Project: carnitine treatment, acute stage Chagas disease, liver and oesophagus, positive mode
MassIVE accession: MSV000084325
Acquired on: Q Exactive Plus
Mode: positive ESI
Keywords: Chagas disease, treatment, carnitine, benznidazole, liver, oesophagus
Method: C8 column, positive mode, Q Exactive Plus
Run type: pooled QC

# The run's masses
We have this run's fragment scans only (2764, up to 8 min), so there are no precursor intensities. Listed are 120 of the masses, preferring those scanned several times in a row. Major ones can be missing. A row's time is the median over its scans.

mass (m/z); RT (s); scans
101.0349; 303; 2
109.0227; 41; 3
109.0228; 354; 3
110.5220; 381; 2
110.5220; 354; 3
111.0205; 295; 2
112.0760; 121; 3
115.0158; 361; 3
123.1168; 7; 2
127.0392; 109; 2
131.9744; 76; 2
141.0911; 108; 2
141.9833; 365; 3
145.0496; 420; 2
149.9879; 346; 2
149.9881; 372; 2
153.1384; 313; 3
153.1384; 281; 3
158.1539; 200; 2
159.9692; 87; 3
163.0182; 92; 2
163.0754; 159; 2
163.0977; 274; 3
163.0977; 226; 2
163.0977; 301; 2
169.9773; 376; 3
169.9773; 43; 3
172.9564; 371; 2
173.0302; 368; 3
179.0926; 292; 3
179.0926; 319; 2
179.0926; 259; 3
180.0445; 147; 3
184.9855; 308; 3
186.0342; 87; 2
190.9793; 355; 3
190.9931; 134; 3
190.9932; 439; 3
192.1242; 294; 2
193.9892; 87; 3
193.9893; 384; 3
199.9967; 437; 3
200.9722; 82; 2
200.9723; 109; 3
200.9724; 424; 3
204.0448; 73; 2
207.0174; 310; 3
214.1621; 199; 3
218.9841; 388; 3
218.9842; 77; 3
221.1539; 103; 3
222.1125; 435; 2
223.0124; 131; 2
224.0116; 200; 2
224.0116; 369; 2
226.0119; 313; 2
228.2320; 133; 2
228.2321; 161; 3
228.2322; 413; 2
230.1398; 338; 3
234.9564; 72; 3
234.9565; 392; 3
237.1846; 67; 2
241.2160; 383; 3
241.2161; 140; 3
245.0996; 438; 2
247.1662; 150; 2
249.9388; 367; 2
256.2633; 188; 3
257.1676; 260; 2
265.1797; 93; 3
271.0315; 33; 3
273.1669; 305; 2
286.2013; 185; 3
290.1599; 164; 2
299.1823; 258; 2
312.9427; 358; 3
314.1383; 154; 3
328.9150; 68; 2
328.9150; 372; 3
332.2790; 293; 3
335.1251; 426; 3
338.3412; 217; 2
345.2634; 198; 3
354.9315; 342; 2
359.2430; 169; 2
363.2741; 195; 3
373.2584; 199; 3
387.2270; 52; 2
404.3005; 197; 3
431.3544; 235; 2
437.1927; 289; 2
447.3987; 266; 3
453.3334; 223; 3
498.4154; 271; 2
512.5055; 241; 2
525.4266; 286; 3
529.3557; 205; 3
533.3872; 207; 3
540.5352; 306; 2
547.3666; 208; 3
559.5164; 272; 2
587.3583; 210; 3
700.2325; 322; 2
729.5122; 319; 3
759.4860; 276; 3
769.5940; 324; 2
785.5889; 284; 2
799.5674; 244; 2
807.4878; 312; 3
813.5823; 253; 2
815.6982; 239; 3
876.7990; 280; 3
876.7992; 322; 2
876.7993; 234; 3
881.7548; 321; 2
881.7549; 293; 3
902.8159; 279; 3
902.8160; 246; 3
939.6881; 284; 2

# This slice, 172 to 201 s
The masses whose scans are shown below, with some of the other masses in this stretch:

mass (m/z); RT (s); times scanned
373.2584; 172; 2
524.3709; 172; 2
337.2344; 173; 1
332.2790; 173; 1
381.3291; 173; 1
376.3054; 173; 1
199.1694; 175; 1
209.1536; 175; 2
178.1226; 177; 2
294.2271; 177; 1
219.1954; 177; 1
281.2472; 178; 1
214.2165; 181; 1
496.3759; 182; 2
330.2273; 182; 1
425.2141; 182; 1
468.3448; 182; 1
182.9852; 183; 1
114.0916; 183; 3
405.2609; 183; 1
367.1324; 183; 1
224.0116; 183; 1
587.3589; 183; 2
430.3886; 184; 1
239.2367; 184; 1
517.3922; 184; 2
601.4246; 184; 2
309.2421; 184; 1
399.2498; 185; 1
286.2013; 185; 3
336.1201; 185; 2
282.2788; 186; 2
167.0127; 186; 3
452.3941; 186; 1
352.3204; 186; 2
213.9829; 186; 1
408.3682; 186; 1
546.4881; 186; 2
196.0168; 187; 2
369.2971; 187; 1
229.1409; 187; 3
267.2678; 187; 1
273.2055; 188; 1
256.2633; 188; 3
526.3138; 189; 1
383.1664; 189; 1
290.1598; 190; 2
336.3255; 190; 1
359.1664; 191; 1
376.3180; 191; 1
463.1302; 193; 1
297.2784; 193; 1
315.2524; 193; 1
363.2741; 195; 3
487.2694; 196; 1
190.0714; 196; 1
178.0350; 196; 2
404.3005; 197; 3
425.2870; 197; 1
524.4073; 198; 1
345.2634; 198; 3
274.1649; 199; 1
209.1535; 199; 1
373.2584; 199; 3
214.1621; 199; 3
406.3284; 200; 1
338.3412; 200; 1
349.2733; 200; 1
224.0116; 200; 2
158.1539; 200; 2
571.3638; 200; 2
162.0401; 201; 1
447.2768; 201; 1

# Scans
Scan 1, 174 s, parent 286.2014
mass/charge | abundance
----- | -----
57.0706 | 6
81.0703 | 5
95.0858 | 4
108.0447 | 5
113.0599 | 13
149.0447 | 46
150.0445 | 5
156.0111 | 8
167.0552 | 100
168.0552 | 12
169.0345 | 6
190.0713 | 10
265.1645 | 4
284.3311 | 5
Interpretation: Likely siloxane background ion. (p = 0.95)

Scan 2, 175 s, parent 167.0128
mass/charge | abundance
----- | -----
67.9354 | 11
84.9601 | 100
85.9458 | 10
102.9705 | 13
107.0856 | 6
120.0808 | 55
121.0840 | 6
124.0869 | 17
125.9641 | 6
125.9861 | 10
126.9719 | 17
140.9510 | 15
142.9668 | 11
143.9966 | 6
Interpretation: Likely inorganic or metal-containing ion. This scan alone may not settle the call. (p = 0.78)

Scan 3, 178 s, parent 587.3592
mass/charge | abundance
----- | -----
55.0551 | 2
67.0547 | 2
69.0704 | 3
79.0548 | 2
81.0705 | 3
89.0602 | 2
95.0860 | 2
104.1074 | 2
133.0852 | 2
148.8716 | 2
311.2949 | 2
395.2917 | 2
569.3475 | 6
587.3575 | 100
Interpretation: Losses from the precursor: H2O to 569.3475. By mass alone: 104.1074 C5H14NO+, 95.0860 C7H11+, 89.0602 C4H9O2+, 81.0705 C6H9+, 79.0548 C6H7+, 69.0704 C5H9+, 67.0547 C5H7+. Often a marker: 104.1074 (choline), 89.0602 (polyethylene glycol unit); isomers are possible. No confident formula. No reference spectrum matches.

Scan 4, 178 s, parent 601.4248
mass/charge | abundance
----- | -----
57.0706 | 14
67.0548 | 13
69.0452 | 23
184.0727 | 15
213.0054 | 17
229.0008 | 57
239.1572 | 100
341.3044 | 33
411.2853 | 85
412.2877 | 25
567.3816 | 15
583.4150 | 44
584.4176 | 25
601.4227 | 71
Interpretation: Tentative composition C40H57O4+. This spectrum alone may not be enough to confirm it.

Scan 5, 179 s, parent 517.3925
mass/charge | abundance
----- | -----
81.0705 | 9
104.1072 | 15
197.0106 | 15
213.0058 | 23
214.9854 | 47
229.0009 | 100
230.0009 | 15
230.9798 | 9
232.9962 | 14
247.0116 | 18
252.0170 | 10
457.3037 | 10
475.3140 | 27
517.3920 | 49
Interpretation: By mass alone: 104.1072 C5H14NO+, 81.0705 C6H9+. No confident formula. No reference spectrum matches.

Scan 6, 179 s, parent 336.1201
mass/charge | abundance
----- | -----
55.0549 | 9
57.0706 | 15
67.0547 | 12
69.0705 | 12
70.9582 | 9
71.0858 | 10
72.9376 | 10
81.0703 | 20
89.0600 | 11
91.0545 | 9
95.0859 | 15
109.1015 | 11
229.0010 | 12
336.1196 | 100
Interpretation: [M+Na]+ of C18H19NO4, probably Coumarin 314, CCOC(=O)c1cc2cc3c4c(c2oc1=O)CCCN4CCC3. (p = 0.80). Class: Coumarins and derivatives. Another ion of the same compound would help confirm this.
Peak formulas, by exact mass:
  336.1196 C18H19NNaO4+ precursor
  109.1015 C8H13+
  95.0859 C7H11+
  91.0545 C7H7+ benzyl/tropylium
  81.0703 C6H9+
  71.0858 C5H11+
  69.0705 C5H9+
  67.0547 C5H7+
  57.0706 C4H9+
  55.0549 C4H7+

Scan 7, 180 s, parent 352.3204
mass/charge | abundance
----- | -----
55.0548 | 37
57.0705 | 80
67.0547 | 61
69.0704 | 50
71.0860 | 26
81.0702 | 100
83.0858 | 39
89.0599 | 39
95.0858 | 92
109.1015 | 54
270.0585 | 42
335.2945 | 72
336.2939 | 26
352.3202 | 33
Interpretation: Likely formula C22H38O2 ([M+NH4]+, ion C22H42NO2+). (p = 0.88). Class: Fatty Acyls.
Peak formulas, by exact mass:
  352.3202 C22H42NO2+ precursor
  335.2945 C22H39O2+ (loss of NH3)
  109.1015 C8H13+
  95.0858 C7H11+
  83.0858 C6H11+
  81.0702 C6H9+
  71.0860 C5H11+
  69.0704 C5H9+
  67.0547 C5H7+
  57.0705 C4H9+
  55.0548 C4H7+

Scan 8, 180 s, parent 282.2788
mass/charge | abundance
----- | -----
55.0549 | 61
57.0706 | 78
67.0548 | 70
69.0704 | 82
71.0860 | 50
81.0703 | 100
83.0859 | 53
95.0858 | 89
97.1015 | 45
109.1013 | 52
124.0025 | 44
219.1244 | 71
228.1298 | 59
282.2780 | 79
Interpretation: Ion formula C18H36NO+; adduct and structure open. (p = 1.00).
Peak formulas, by exact mass:
  282.2780 C18H36NO+ precursor
  109.1013 C8H13+ (loss of C10H23NO)
  97.1015 C7H13+ (loss of C11H23NO)
  95.0858 C7H11+ (loss of C11H25NO)
  83.0859 C6H11+ (loss of C12H25NO)
  81.0703 C6H9+
  71.0860 C5H11+
  69.0704 C5H9+
  67.0548 C5H7+
  57.0706 C4H9+
  55.0549 C4H7+

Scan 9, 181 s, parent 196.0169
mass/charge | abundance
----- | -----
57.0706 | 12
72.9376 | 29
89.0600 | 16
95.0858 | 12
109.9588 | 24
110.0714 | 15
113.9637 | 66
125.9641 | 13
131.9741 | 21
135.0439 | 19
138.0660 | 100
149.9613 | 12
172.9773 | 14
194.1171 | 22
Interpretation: No confident formula. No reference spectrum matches.

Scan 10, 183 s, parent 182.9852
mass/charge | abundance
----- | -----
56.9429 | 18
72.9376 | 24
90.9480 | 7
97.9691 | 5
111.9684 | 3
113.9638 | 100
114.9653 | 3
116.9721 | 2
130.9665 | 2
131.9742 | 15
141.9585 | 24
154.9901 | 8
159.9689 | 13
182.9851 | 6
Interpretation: Likely inorganic or metal-containing ion. (p = 0.80)

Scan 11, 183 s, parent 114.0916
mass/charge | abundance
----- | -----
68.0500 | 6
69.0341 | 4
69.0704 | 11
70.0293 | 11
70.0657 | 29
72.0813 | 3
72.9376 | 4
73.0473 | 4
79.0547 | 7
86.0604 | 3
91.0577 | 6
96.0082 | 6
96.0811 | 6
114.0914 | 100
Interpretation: Likely formula C6H11NO ([M+H]+, ion C6H12NO+). (p = 0.77).
Peak formulas, by exact mass:
  114.0914 C6H12NO+ precursor
  96.0811 C6H10N+ (loss of H2O)
  86.0604 C4H8NO+ (loss of C2H4)
  79.0547 C6H7+ (loss of H2O + NH3)
  72.0813 C4H10N+ (loss of C2H2O)
  70.0657 C4H8N+ (loss of C2H4O)
  70.0293 C3H4NO+ (loss of C3H8)
  69.0704 C5H9+ (loss of CH3NO)
  69.0341 C4H5O+ (loss of C2H7N)
  68.0500 C4H6N+ (loss of C2H6O)

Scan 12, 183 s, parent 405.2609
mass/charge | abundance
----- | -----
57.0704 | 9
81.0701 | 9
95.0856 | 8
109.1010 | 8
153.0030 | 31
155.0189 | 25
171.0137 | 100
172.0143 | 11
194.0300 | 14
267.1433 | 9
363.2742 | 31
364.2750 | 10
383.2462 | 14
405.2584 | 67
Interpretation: By mass alone: 109.1010 C8H13+, 95.0856 C7H11+, 81.0701 C6H9+, 57.0704 C4H9+. No confident formula. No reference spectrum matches.

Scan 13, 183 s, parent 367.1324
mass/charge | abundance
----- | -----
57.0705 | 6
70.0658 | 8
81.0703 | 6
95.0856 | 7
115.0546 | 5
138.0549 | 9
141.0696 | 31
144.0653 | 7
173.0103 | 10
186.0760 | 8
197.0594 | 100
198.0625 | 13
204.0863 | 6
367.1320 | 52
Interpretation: By mass alone: 144.0653 C6H10NO3+, 141.0696 C11H9+, 138.0549 C7H8NO2+, 115.0546 C9H7+, 95.0856 C7H11+, 81.0703 C6H9+, 70.0658 C4H8N+, 57.0705 C4H9+. Ranked ion formulas (unconfirmed): C17H23N2O5S+ 0.27. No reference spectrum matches.

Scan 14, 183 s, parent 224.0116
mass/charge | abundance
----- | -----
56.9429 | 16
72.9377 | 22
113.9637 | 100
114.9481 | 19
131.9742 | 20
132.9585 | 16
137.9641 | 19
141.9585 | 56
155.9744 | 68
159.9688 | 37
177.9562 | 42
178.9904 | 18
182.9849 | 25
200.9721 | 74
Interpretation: Likely inorganic or metal-containing ion. (p = 0.80)

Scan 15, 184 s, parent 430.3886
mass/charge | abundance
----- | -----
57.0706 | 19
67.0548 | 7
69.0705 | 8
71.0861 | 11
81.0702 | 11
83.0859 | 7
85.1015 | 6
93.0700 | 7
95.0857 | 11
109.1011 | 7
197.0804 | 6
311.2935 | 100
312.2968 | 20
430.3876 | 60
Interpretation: Ion formula C25H52NO4+; adduct and structure open. (p = 0.93).
Peak formulas, by exact mass:
  430.3876 C25H52NO4+ precursor
  311.2935 C20H39O2+ (loss of C5H13NO2)
  109.1011 C8H13+
  95.0857 C7H11+
  93.0700 C7H9+
  85.1015 C6H13+
  83.0859 C6H11+
  81.0702 C6H9+
  71.0861 C5H11+
  69.0705 C5H9+
  67.0548 C5H7+
  57.0706 C4H9+
Chance of each structure for C25H52NO4 [M]+:
  bis(2-hydroxyethyl)-methyl-(2-octadecanoyloxyethyl)azanium, CCCCCCCCCCCCCCCCCC(=O)OCC[N+](C)(CCO)CCO, p=0.36
  not listed, p=0.64

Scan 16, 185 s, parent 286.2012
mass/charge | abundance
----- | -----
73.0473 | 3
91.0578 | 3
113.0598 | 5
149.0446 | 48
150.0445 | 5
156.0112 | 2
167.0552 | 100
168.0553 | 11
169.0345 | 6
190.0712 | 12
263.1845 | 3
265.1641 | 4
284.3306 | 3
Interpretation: Likely siloxane background ion. (p = 0.95)

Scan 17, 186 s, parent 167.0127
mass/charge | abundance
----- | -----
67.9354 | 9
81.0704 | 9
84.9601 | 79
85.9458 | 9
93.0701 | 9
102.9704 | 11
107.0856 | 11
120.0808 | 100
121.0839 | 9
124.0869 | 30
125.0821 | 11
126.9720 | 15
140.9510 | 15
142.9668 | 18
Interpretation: Likely inorganic or metal-containing ion. (p = 0.80)

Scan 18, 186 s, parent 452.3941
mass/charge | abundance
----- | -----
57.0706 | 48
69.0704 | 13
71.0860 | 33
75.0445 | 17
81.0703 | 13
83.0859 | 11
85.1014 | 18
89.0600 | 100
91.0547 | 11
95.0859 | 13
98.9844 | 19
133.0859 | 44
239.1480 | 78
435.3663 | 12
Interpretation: [M+NH4]+ of C24H50O6; a weak lead is CCCCCCCCCCCCCCOCCOCCOCCOCCOCCO or something close to it. (p = 0.52). Class: Organooxygen compounds.
Peak formulas, by exact mass:
  435.3663 C24H51O6+ (loss of NH3)
  239.1480 C10H23O6+
  95.0859 C7H11+
  91.0547 C7H7+
  85.1014 C6H13+
  83.0859 C6H11+
  81.0703 C6H9+
  75.0445 C3H7O2+
  71.0860 C5H11+
  69.0704 C5H9+
  57.0706 C4H9+

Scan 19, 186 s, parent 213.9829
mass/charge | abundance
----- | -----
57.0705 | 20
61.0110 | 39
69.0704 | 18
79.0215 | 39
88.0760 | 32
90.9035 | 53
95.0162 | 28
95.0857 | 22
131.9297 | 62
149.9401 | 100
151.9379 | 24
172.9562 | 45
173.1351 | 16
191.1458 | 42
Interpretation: No confident formula. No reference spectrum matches.

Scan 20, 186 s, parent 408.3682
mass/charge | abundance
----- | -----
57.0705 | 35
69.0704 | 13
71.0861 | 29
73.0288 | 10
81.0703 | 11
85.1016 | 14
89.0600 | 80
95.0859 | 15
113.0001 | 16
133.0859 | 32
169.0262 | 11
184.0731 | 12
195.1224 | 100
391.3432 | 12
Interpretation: Losses from the precursor: NH3 to 391.3432. By mass alone: 133.0859 C6H13O3+, 95.0859 C7H11+, 89.0600 C4H9O2+, 85.1016 C6H13+, 81.0703 C6H9+, 73.0288 C3H5O2+, 71.0861 C5H11+, 69.0704 C5H9+, 57.0705 C4H9+. Often a marker: 133.0859 (polyethylene glycol unit), 89.0600 (polyethylene glycol unit); isomers are possible. No confident formula. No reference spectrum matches.

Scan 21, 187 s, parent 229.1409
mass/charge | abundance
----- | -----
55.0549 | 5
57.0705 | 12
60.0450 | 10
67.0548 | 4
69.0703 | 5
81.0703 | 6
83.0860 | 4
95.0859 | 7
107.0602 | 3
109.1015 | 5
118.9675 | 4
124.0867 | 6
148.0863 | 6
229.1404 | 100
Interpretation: Tentative composition C10H22NaO4+. This spectrum alone may not be enough to confirm it. (p = 0.73).
Peak formulas, by exact mass:
  229.1404 C10H22NaO4+ precursor
  109.1015 C8H13+
  95.0859 C7H11+
  83.0860 C6H11+
  81.0703 C6H9+
  69.0703 C5H9+
  67.0548 C5H7+
  57.0705 C4H9+ (loss of C6H13NaO4)
  55.0549 C4H7+

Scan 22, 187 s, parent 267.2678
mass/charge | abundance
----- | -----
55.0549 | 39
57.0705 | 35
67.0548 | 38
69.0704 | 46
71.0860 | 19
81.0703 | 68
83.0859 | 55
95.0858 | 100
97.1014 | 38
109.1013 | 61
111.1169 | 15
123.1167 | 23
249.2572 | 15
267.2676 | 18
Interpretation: Ion formula C18H35O+; adduct and structure open. (p = 1.00). Class: Fatty Acyls.
Peak formulas, by exact mass:
  267.2676 C18H35O+ precursor
  249.2572 C18H33+ (loss of H2O)
  123.1167 C9H15+ (loss of C9H20O)
  111.1169 C8H15+ (loss of C10H20O)
  109.1013 C8H13+ (loss of C10H22O)
  97.1014 C7H13+ (loss of C11H22O)
  95.0858 C7H11+ (loss of C11H24O)
  83.0859 C6H11+ (loss of C12H24O)
  81.0703 C6H9+ (loss of C12H26O)
  71.0860 C5H11+ (loss of C13H24O)
  69.0704 C5H9+ (loss of C13H26O)
  67.0548 C5H7+
  57.0705 C4H9+
  55.0549 C4H7+

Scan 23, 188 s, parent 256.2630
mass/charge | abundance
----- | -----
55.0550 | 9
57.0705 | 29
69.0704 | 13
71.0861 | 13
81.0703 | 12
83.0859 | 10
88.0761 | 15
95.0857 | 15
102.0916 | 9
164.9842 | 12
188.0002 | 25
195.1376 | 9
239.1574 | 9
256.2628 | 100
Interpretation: Ion formula C16H34NO+; adduct and structure open. (p = 1.00).
Peak formulas, by exact mass:
  256.2628 C16H34NO+ precursor
  102.0916 C5H12NO+ (loss of C11H22)
  95.0857 C7H11+
  88.0761 C4H10NO+ (loss of C12H24)
  83.0859 C6H11+ (loss of C10H23NO)
  81.0703 C6H9+
  71.0861 C5H11+ (loss of C11H23NO)
  69.0704 C5H9+ (loss of C11H25NO)
  57.0705 C4H9+ (loss of C12H25NO)
  55.0550 C4H7+
Chance of each structure for C16H33NO [M+H]+:
  Palmitamide, CCCCCCCCCCCCCCCC(N)=O, p=0.16
  not listed, p=0.84

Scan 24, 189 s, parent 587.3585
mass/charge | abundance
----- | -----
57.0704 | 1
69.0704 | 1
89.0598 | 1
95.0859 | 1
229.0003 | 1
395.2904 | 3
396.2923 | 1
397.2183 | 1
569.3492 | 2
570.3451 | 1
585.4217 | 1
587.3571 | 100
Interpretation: Losses from the precursor: H2O to 569.3492. By mass alone: 95.0859 C7H11+, 89.0598 C4H9O2+, 69.0704 C5H9+, 57.0704 C4H9+. Often a marker: 89.0598 (polyethylene glycol unit); isomers are possible. No confident formula. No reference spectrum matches.

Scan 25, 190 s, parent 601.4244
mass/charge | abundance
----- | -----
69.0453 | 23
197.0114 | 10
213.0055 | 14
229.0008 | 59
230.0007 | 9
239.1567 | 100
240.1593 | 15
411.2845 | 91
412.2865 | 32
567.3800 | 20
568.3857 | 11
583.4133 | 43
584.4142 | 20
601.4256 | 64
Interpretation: Losses from the precursor: H2O to 583.4133. By mass alone: 69.0453 C3H5N2+. Ranked ion formulas (unconfirmed): C32H61N2O6S+ 0.09. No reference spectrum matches.

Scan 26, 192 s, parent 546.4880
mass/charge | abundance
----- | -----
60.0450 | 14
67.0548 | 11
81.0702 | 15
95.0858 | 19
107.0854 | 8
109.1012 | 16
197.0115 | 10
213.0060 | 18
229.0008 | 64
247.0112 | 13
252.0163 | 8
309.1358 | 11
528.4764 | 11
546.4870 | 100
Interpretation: Tentative composition C35H64NO3+.

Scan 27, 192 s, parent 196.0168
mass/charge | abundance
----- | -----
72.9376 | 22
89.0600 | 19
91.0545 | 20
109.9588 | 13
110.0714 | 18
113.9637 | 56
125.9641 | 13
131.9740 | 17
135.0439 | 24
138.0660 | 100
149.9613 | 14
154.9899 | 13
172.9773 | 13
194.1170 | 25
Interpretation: By mass alone: 91.0545 C7H7+. Often a marker: 91.0545 (benzyl or tropylium); isomers are possible. No confident formula. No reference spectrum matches.

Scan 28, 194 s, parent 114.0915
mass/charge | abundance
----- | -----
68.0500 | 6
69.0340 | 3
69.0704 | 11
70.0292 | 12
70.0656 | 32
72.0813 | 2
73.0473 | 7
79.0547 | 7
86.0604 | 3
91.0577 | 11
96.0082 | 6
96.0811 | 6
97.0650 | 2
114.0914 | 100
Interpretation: Ion formula C6H12NO+; adduct and structure open. (p = 0.93).
Peak formulas, by exact mass:
  114.0914 C6H12NO+ precursor
  97.0650 C6H9O+ (loss of NH3)
  96.0811 C6H10N+ (loss of H2O)
  86.0604 C4H8NO+ (loss of C2H4)
  79.0547 C6H7+ (loss of H2O + NH3)
  72.0813 C4H10N+ (loss of C2H2O)
  70.0656 C4H8N+ (loss of C2H4O)
  70.0292 C3H4NO+ (loss of C3H8)
  69.0704 C5H9+ (loss of CH3NO)
  69.0340 C4H5O+ (loss of C2H7N)
  68.0500 C4H6N+ (loss of C2H6O)

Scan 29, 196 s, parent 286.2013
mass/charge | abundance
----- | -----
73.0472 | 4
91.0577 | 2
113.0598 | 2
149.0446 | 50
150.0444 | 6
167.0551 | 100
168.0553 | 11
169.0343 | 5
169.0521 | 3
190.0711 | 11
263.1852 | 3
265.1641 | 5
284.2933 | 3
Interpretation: Likely siloxane background ion. (p = 0.95)

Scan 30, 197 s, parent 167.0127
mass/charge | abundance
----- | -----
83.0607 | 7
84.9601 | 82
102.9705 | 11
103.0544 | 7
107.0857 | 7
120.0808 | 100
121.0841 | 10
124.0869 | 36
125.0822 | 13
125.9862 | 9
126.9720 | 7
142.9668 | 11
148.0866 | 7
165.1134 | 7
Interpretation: Likely inorganic or metal-containing ion. This scan alone may not settle the call. (p = 0.78)

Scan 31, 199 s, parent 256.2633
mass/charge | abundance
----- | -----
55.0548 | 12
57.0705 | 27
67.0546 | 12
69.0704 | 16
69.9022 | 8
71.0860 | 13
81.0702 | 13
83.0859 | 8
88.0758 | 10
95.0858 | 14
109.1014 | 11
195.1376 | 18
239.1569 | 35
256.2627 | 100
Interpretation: Ion formula C16H34NO+; adduct and structure open. (p = 1.00).
Peak formulas, by exact mass:
  256.2627 C16H34NO+ precursor
  109.1014 C8H13+
  95.0858 C7H11+
  88.0758 C4H10NO+ (loss of C12H24)
  83.0859 C6H11+ (loss of C10H23NO)
  81.0702 C6H9+
  71.0860 C5H11+ (loss of C11H23NO)
  69.0704 C5H9+ (loss of C11H25NO)
  67.0546 C5H7+
  57.0705 C4H9+ (loss of C12H25NO)
  55.0548 C4H7+

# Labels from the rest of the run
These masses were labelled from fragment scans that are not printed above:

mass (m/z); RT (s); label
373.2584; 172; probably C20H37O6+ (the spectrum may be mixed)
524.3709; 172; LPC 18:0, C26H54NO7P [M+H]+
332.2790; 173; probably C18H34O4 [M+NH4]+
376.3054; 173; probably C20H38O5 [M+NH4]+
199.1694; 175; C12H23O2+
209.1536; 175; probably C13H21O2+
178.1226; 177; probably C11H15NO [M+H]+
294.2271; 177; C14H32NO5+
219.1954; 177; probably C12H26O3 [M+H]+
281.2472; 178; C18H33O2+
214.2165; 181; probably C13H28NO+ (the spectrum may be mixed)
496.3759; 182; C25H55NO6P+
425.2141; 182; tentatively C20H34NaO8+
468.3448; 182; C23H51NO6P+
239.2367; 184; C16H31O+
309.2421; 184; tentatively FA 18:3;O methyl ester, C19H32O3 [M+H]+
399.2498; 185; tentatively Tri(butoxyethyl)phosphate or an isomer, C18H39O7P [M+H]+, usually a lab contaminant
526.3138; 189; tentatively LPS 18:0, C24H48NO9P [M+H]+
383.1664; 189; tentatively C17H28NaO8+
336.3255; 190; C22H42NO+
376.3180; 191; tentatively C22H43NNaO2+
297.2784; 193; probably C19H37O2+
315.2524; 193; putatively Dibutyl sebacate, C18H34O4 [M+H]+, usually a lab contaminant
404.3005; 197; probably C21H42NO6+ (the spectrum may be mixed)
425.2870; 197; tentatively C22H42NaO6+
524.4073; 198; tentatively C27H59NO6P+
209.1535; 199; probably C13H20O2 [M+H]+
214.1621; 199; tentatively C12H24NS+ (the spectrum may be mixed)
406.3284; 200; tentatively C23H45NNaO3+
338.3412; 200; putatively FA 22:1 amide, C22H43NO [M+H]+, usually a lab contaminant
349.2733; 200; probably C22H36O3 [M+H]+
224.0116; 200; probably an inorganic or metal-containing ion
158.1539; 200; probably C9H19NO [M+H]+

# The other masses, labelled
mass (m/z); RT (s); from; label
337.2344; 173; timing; probably [M+Na]+ of the molecule that gives 332.2790 (C18H34O4)
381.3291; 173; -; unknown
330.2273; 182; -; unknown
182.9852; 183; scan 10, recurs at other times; probably an inorganic or metal-containing ion (perhaps background, or a peak's tail)
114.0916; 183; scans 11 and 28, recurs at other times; probably C6H11NO [M+H]+ (perhaps background, or a peak's tail)
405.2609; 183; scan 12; unknown
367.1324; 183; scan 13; unknown
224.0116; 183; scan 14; probably an inorganic or metal-containing ion
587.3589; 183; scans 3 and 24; unknown
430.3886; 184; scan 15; C25H52NO4+
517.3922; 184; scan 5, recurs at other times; unknown (perhaps background, or a peak's tail)
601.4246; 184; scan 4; tentatively C40H57O4+
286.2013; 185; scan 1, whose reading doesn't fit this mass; unknown
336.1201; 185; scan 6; likely Coumarin 314, C18H19NO4 [M+Na]+, usually a lab contaminant
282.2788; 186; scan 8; C18H36NO+
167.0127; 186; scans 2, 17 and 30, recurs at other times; probably an inorganic or metal-containing ion (perhaps background, or a peak's tail)
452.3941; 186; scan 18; tentatively CCCCCCCCCCCCCCOCCOCCOCCOCCOCCO or an isomer, C24H50O6 [M+NH4]+, usually a lab contaminant
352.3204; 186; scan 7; probably C22H38O2 [M+NH4]+
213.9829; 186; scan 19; unknown
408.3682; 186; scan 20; unknown
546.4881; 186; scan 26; tentatively C35H64NO3+
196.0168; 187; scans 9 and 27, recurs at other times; unknown (perhaps background, or a peak's tail)
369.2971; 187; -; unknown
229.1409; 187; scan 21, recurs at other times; tentatively C10H22NaO4+ (perhaps background, or a peak's tail)
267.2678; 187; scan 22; C18H35O+
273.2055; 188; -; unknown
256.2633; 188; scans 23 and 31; C16H34NO+
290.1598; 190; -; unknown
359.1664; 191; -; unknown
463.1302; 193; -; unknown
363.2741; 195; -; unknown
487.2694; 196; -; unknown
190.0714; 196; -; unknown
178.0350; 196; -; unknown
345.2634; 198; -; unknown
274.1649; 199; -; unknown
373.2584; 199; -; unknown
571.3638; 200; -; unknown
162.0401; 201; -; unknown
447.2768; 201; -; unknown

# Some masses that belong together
- At 173 s, 2 masses probably come from one molecule, C18H34O4: 332.2790 [M+NH4]+ and 337.2344 [M+Na]+.